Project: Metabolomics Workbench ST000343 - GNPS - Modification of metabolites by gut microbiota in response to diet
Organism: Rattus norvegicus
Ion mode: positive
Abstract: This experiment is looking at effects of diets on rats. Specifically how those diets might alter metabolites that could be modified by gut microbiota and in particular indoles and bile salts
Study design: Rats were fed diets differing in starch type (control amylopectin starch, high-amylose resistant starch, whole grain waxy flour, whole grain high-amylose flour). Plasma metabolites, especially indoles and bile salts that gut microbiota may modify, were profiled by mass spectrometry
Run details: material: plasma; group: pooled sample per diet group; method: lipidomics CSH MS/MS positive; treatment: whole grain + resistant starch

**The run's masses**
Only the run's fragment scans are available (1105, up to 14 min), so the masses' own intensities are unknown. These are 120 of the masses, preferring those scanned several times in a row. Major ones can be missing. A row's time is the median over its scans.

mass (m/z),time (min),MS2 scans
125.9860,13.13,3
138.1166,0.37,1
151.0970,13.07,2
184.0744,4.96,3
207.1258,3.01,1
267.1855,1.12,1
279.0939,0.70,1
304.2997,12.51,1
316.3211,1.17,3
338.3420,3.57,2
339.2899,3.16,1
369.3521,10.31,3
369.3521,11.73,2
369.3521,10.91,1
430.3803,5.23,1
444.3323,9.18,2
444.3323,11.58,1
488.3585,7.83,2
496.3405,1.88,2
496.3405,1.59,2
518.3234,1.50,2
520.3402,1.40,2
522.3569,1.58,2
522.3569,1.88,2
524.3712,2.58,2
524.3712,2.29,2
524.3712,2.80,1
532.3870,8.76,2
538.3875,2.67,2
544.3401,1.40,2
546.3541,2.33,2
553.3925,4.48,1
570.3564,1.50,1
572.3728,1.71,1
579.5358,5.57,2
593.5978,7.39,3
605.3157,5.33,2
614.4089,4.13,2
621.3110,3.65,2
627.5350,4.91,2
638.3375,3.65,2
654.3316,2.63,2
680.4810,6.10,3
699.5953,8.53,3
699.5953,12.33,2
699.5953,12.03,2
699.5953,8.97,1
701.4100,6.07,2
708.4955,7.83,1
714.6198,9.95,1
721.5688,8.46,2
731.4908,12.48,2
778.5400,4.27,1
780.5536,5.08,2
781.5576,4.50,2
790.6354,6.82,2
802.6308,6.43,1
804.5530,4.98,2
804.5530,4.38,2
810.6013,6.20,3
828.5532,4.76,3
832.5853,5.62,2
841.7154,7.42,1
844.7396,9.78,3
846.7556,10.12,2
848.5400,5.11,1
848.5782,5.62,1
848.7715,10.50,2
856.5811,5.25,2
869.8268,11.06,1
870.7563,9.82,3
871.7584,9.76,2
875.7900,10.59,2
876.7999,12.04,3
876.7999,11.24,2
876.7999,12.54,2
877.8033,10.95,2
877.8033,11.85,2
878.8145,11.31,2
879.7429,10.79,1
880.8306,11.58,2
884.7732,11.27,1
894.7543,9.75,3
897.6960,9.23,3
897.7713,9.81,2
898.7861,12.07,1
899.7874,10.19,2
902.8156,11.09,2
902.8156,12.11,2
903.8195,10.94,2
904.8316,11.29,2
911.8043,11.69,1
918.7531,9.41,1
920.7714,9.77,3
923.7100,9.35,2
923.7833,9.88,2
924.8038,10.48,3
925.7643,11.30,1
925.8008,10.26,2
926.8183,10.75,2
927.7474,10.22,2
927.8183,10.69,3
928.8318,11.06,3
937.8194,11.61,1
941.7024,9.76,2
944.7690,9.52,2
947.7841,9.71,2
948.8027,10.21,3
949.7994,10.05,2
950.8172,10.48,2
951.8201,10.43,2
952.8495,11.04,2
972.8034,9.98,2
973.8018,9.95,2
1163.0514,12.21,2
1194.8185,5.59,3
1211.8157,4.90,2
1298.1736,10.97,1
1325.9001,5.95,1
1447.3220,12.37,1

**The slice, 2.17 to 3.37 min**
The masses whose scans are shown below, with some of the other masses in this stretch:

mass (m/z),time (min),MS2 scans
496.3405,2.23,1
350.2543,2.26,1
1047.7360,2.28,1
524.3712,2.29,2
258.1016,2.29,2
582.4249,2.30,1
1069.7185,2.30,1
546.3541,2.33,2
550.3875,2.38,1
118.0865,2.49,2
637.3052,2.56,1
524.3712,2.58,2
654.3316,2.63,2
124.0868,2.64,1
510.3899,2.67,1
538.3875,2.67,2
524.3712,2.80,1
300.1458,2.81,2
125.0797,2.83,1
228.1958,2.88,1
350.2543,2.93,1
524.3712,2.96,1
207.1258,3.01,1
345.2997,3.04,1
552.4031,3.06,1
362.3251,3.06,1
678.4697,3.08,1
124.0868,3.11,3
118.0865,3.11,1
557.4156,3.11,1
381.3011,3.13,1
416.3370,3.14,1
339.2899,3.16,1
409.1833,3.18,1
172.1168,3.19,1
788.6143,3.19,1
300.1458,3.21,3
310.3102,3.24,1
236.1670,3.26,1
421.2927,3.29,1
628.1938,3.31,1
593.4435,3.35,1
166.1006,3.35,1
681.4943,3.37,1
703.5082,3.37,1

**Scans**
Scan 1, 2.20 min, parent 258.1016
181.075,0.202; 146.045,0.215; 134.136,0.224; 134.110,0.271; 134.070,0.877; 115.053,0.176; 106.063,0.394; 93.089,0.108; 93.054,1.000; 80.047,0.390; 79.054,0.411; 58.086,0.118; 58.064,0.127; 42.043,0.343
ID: No confident match or formula.

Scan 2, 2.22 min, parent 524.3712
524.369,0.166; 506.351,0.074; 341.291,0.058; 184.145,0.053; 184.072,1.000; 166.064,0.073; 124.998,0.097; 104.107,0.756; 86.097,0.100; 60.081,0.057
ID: Lipid: LPC 18:0 (C26H54NO7P, [M+H]+). Branching and the place of the chain on the backbone are not determined.
Peaks: 60.081: C3H10N+ | 104.107: C5H14NO+ | 166.064: C12H8N+ | 184.072: C5H15NO4P+ | 524.369: C26H55NO7P+ precursor

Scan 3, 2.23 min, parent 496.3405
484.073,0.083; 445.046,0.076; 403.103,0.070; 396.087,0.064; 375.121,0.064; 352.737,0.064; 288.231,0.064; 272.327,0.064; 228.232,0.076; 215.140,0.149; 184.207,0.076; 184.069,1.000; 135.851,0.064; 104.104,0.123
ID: Best ion formula, uncertain: C24H51NO7P+.

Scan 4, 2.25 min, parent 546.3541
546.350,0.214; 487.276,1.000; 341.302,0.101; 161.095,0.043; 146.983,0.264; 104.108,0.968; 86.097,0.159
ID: Comes out with scan 2, and the two masses fit one molecule, C26H54NO7P, as [M+H]+ there and [M+Na]+ here. The ion is then C26H54NNaO7P+.
Peaks: 86.097: C5H12N+ | 146.983: C4H4O4P+ | 161.095: C11H13O+ | 487.276: C23H45NaO7P+ (loss of C3H9N) | 546.350: C26H54NNaO7P+ precursor

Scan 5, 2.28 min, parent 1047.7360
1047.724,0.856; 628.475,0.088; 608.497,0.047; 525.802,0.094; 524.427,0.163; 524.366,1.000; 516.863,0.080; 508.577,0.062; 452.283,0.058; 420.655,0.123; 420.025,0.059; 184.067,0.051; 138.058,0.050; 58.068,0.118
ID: Elutes with scan 2, and the two masses fit one molecule, C26H54NO7P, as [M+H]+ there and [2M+H]+ here. That would make the ion C52H109N2O14P2+.

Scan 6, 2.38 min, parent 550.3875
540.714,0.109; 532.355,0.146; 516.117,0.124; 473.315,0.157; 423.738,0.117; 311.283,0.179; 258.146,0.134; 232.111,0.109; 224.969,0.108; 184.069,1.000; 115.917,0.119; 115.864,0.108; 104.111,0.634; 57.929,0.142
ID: The ion is C28H57NO7P+. Much of the strong signal is not assigned to this ion.

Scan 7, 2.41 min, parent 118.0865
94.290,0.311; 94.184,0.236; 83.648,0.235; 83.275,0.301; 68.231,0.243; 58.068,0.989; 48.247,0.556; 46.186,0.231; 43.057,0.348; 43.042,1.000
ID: The ion is C5H12NO2+. A better scan would help confirm this. Much of the strong signal is not assigned to this ion.

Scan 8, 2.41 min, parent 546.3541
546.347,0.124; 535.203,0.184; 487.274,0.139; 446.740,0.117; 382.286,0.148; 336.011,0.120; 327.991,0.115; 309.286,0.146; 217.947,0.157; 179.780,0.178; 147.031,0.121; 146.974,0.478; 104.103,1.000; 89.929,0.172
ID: Elutes with scan 2, and the two masses fit one molecule, C26H54NO7P, as [M+H]+ there and [M+Na]+ here. That would make the ion C26H54NNaO7P+.

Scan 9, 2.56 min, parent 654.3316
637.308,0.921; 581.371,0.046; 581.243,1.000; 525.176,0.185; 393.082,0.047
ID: Best ion formula, uncertain: C33H54NO8P2+. A better scan would help confirm this.

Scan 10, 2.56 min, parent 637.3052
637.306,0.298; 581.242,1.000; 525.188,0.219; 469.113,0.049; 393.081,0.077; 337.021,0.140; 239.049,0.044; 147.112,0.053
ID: Best ion formula, uncertain: C33H51O8P2+. Another ion of the same compound would help confirm this.
Peaks: 581.242: C29H43O8P2+ (loss of C4H8) | 637.306: C33H51O8P2+ precursor

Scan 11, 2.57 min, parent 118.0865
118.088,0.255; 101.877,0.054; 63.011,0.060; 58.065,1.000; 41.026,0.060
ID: The ion is C5H12NO2+.
Peaks: 58.065: C3H8N+ (loss of C2H4O2)

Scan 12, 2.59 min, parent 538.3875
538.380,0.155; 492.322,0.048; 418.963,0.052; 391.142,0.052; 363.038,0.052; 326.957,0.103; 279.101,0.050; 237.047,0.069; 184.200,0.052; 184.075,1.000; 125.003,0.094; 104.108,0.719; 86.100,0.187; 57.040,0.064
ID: The ion is C27H57NO7P+. A better scan would help confirm this.

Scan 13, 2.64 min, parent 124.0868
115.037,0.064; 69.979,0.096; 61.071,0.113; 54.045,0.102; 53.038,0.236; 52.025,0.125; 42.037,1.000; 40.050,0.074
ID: The ion is C6H10N3+. A better scan would help confirm this. Much of the strong signal is not assigned to this ion.

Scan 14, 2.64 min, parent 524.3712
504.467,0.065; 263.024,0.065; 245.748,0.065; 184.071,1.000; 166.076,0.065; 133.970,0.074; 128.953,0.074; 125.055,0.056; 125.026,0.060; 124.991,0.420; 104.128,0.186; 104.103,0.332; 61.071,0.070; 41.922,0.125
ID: The ion is C26H55NO7P+. Much of the strong signal is not assigned to this ion.

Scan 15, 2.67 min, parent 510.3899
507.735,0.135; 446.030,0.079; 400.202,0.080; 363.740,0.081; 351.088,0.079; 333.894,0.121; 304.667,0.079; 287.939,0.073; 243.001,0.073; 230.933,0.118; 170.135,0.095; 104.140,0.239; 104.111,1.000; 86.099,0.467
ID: Best ion formula, uncertain: C26H57NO6P+. A better scan would help confirm this. Much of the strong signal is not assigned to this ion.

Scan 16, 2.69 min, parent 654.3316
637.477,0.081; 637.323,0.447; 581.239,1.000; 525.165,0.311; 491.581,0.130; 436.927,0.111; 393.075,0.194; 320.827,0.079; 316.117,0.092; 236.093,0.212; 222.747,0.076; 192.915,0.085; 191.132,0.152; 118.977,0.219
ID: Best ion formula, uncertain: C33H54NO8P2+. A better scan would help confirm this.

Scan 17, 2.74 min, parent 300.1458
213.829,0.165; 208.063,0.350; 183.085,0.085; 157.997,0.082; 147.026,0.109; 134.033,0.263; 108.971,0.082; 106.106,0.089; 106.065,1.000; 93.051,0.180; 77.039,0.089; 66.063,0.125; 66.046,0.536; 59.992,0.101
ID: No confident match or formula.

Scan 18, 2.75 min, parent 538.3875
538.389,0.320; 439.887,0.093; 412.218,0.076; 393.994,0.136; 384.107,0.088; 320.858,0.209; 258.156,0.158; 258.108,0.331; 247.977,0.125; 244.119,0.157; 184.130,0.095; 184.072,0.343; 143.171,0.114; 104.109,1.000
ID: The ion is C27H57NO7P+. Much of the strong signal is not assigned to this ion.

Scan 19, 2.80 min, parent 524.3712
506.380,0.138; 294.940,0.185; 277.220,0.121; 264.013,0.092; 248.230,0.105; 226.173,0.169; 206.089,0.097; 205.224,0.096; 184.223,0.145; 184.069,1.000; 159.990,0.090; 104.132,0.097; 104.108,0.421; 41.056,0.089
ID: The ion is C26H55NO7P+.

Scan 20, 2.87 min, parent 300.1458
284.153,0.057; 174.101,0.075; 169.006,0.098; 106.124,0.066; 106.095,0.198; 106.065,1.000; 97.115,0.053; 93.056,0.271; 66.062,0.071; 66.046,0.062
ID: Unknown.

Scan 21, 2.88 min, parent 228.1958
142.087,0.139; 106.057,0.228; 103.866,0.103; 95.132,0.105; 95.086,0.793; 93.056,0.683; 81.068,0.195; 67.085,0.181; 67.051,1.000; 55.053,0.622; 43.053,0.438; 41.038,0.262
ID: The ion is C13H26NO2+. Much of the strong signal is not assigned to this ion.

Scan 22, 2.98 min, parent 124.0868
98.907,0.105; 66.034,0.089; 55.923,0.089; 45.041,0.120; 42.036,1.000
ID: Best ion formula, uncertain: C6H10N3+. Much of the strong signal is not assigned to this ion.

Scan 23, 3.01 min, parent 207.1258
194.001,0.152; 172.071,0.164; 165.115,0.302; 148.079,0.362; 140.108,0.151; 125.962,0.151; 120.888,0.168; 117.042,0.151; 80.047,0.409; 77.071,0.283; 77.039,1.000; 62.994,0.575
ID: Losses from the precursor: C2H2O to 165.115.

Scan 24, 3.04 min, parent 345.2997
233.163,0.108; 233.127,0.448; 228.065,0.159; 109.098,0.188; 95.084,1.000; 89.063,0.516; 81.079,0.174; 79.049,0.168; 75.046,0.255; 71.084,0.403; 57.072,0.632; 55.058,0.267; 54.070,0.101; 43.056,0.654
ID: Best ion formula, uncertain: C20H41O4+. Much of the strong signal is not assigned to this ion.

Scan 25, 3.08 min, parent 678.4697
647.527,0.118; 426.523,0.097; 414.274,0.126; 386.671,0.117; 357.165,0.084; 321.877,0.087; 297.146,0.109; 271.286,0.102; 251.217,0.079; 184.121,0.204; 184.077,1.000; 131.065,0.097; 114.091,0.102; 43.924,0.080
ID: Best ion formula, uncertain: C35H69NO9P+.

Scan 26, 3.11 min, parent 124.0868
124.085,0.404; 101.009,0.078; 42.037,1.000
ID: The ion is C6H10N3+. A better scan would help confirm this. Much of the strong signal is not assigned to this ion.

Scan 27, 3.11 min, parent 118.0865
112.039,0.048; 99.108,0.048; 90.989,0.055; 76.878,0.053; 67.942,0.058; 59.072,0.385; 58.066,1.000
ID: The ion is C5H12NO2+.

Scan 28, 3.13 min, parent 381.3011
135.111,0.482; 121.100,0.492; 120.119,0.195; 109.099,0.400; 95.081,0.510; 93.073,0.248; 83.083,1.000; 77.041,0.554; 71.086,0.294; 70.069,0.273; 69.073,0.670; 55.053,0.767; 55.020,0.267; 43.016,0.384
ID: Best ion formula, uncertain: C23H41O4+. Much of the strong signal is not assigned to this ion.

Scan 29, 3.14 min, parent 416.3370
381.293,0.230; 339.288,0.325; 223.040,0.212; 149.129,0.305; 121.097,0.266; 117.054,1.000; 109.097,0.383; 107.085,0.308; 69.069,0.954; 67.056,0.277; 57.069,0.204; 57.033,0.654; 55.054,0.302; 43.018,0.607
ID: Best ion formula, uncertain: C23H46NO5+.
Peaks: 43.018: C2H3O+ | 55.054: C4H7+ | 57.033: C3H5O+ | 69.069: C5H9+ | 107.085: C8H11+ | 117.054: C5H9O3+ | 339.288: C21H39O3+ (loss of C2H7NO2)

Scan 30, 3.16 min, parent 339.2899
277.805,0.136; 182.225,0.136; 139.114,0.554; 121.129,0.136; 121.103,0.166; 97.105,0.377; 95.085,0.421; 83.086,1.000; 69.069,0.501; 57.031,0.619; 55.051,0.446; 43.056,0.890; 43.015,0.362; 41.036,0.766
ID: The ion is C21H39O3+. May be an in-source fragment. Much of the strong signal is not assigned to this ion.

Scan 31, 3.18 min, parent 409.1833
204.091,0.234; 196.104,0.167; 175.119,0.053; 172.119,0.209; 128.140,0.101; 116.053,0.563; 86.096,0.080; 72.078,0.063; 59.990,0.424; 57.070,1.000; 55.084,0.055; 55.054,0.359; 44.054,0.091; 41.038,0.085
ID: Unknown.

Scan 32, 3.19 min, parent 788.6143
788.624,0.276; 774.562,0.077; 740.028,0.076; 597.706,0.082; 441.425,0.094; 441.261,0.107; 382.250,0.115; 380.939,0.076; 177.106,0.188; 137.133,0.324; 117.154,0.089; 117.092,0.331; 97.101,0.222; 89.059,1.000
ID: Unassigned.

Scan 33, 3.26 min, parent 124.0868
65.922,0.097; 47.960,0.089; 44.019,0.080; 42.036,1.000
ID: Best ion formula, uncertain: C6H10N3+. Much of the strong signal is not assigned to this ion.

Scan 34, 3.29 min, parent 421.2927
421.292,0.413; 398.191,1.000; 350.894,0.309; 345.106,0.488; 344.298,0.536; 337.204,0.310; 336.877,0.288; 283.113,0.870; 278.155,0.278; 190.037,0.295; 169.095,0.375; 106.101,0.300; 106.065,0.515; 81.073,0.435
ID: Best ion formula, uncertain: C23H42NaO5+. Another ion of the same compound would help confirm this. Much of the strong signal is not assigned to this ion.

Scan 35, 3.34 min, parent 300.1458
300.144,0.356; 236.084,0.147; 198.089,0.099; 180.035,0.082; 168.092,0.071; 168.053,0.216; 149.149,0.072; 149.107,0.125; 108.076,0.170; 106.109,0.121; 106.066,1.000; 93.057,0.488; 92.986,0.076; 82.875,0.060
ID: Not annotated.

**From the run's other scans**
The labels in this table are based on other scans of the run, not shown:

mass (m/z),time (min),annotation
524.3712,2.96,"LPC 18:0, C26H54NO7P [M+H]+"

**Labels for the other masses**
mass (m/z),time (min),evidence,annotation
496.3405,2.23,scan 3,tentatively C24H51NO7P+
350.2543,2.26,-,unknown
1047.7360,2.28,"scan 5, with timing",probably [2M+H]+ of the molecule that gives 524.3712 (LPC 18:0)
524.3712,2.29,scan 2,"LPC 18:0, C26H54NO7P [M+H]+"
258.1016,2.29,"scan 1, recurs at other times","unknown (perhaps background, or a peak's tail)"
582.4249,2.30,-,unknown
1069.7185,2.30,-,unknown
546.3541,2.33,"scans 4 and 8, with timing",probably [M+Na]+ of the molecule that gives 524.3712 (LPC 18:0)
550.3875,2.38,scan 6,probably C28H57NO7P+ (the spectrum may be mixed)
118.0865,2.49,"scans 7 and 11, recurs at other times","probably C5H12NO2+ (the spectrum may be mixed) (perhaps background, or a peak's tail)"
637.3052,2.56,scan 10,tentatively C33H51O8P2+
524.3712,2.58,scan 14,probably C26H55NO7P+ (the spectrum may be mixed)
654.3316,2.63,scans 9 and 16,tentatively C33H54NO8P2+
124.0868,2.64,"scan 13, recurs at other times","probably C6H10N3+ (the spectrum may be mixed) (perhaps background, or a peak's tail)"
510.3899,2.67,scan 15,tentatively C26H57NO6P+ (the spectrum may be mixed)
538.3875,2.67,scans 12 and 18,probably C27H57NO7P+
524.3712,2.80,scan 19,probably C26H55NO7P+
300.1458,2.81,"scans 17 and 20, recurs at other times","unknown (perhaps background, or a peak's tail)"
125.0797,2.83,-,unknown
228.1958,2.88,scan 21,probably C13H26NO2+ (the spectrum may be mixed)
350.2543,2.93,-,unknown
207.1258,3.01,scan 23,unknown
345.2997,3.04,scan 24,tentatively C20H41O4+ (the spectrum may be mixed)
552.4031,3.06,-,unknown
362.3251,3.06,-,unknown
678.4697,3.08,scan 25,tentatively C35H69NO9P+
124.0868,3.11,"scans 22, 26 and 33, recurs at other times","tentatively C6H10N3+ (the spectrum may be mixed) (perhaps background, or a peak's tail)"
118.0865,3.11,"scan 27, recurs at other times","probably C5H12NO2+ (perhaps background, or a peak's tail)"
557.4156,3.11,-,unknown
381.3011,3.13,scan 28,tentatively C23H41O4+ (the spectrum may be mixed)
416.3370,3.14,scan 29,tentatively C23H46NO5+
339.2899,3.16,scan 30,probably C21H39O3+ (the spectrum may be mixed)
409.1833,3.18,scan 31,unknown
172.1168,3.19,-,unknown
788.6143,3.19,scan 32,unknown
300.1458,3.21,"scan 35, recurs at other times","unknown (perhaps background, or a peak's tail)"
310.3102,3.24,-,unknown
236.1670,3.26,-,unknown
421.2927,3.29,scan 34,tentatively C23H42NaO5+ (the spectrum may be mixed)
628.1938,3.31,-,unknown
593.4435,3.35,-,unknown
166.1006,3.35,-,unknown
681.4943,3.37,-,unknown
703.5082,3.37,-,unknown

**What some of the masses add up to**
- At 2.29 min, 3 masses probably come from one molecule, LPC 18:0 (C26H54NO7P): 524.3712 [M+H]+, 546.3541 [M+Na]+ and 1047.7360 [2M+H]+.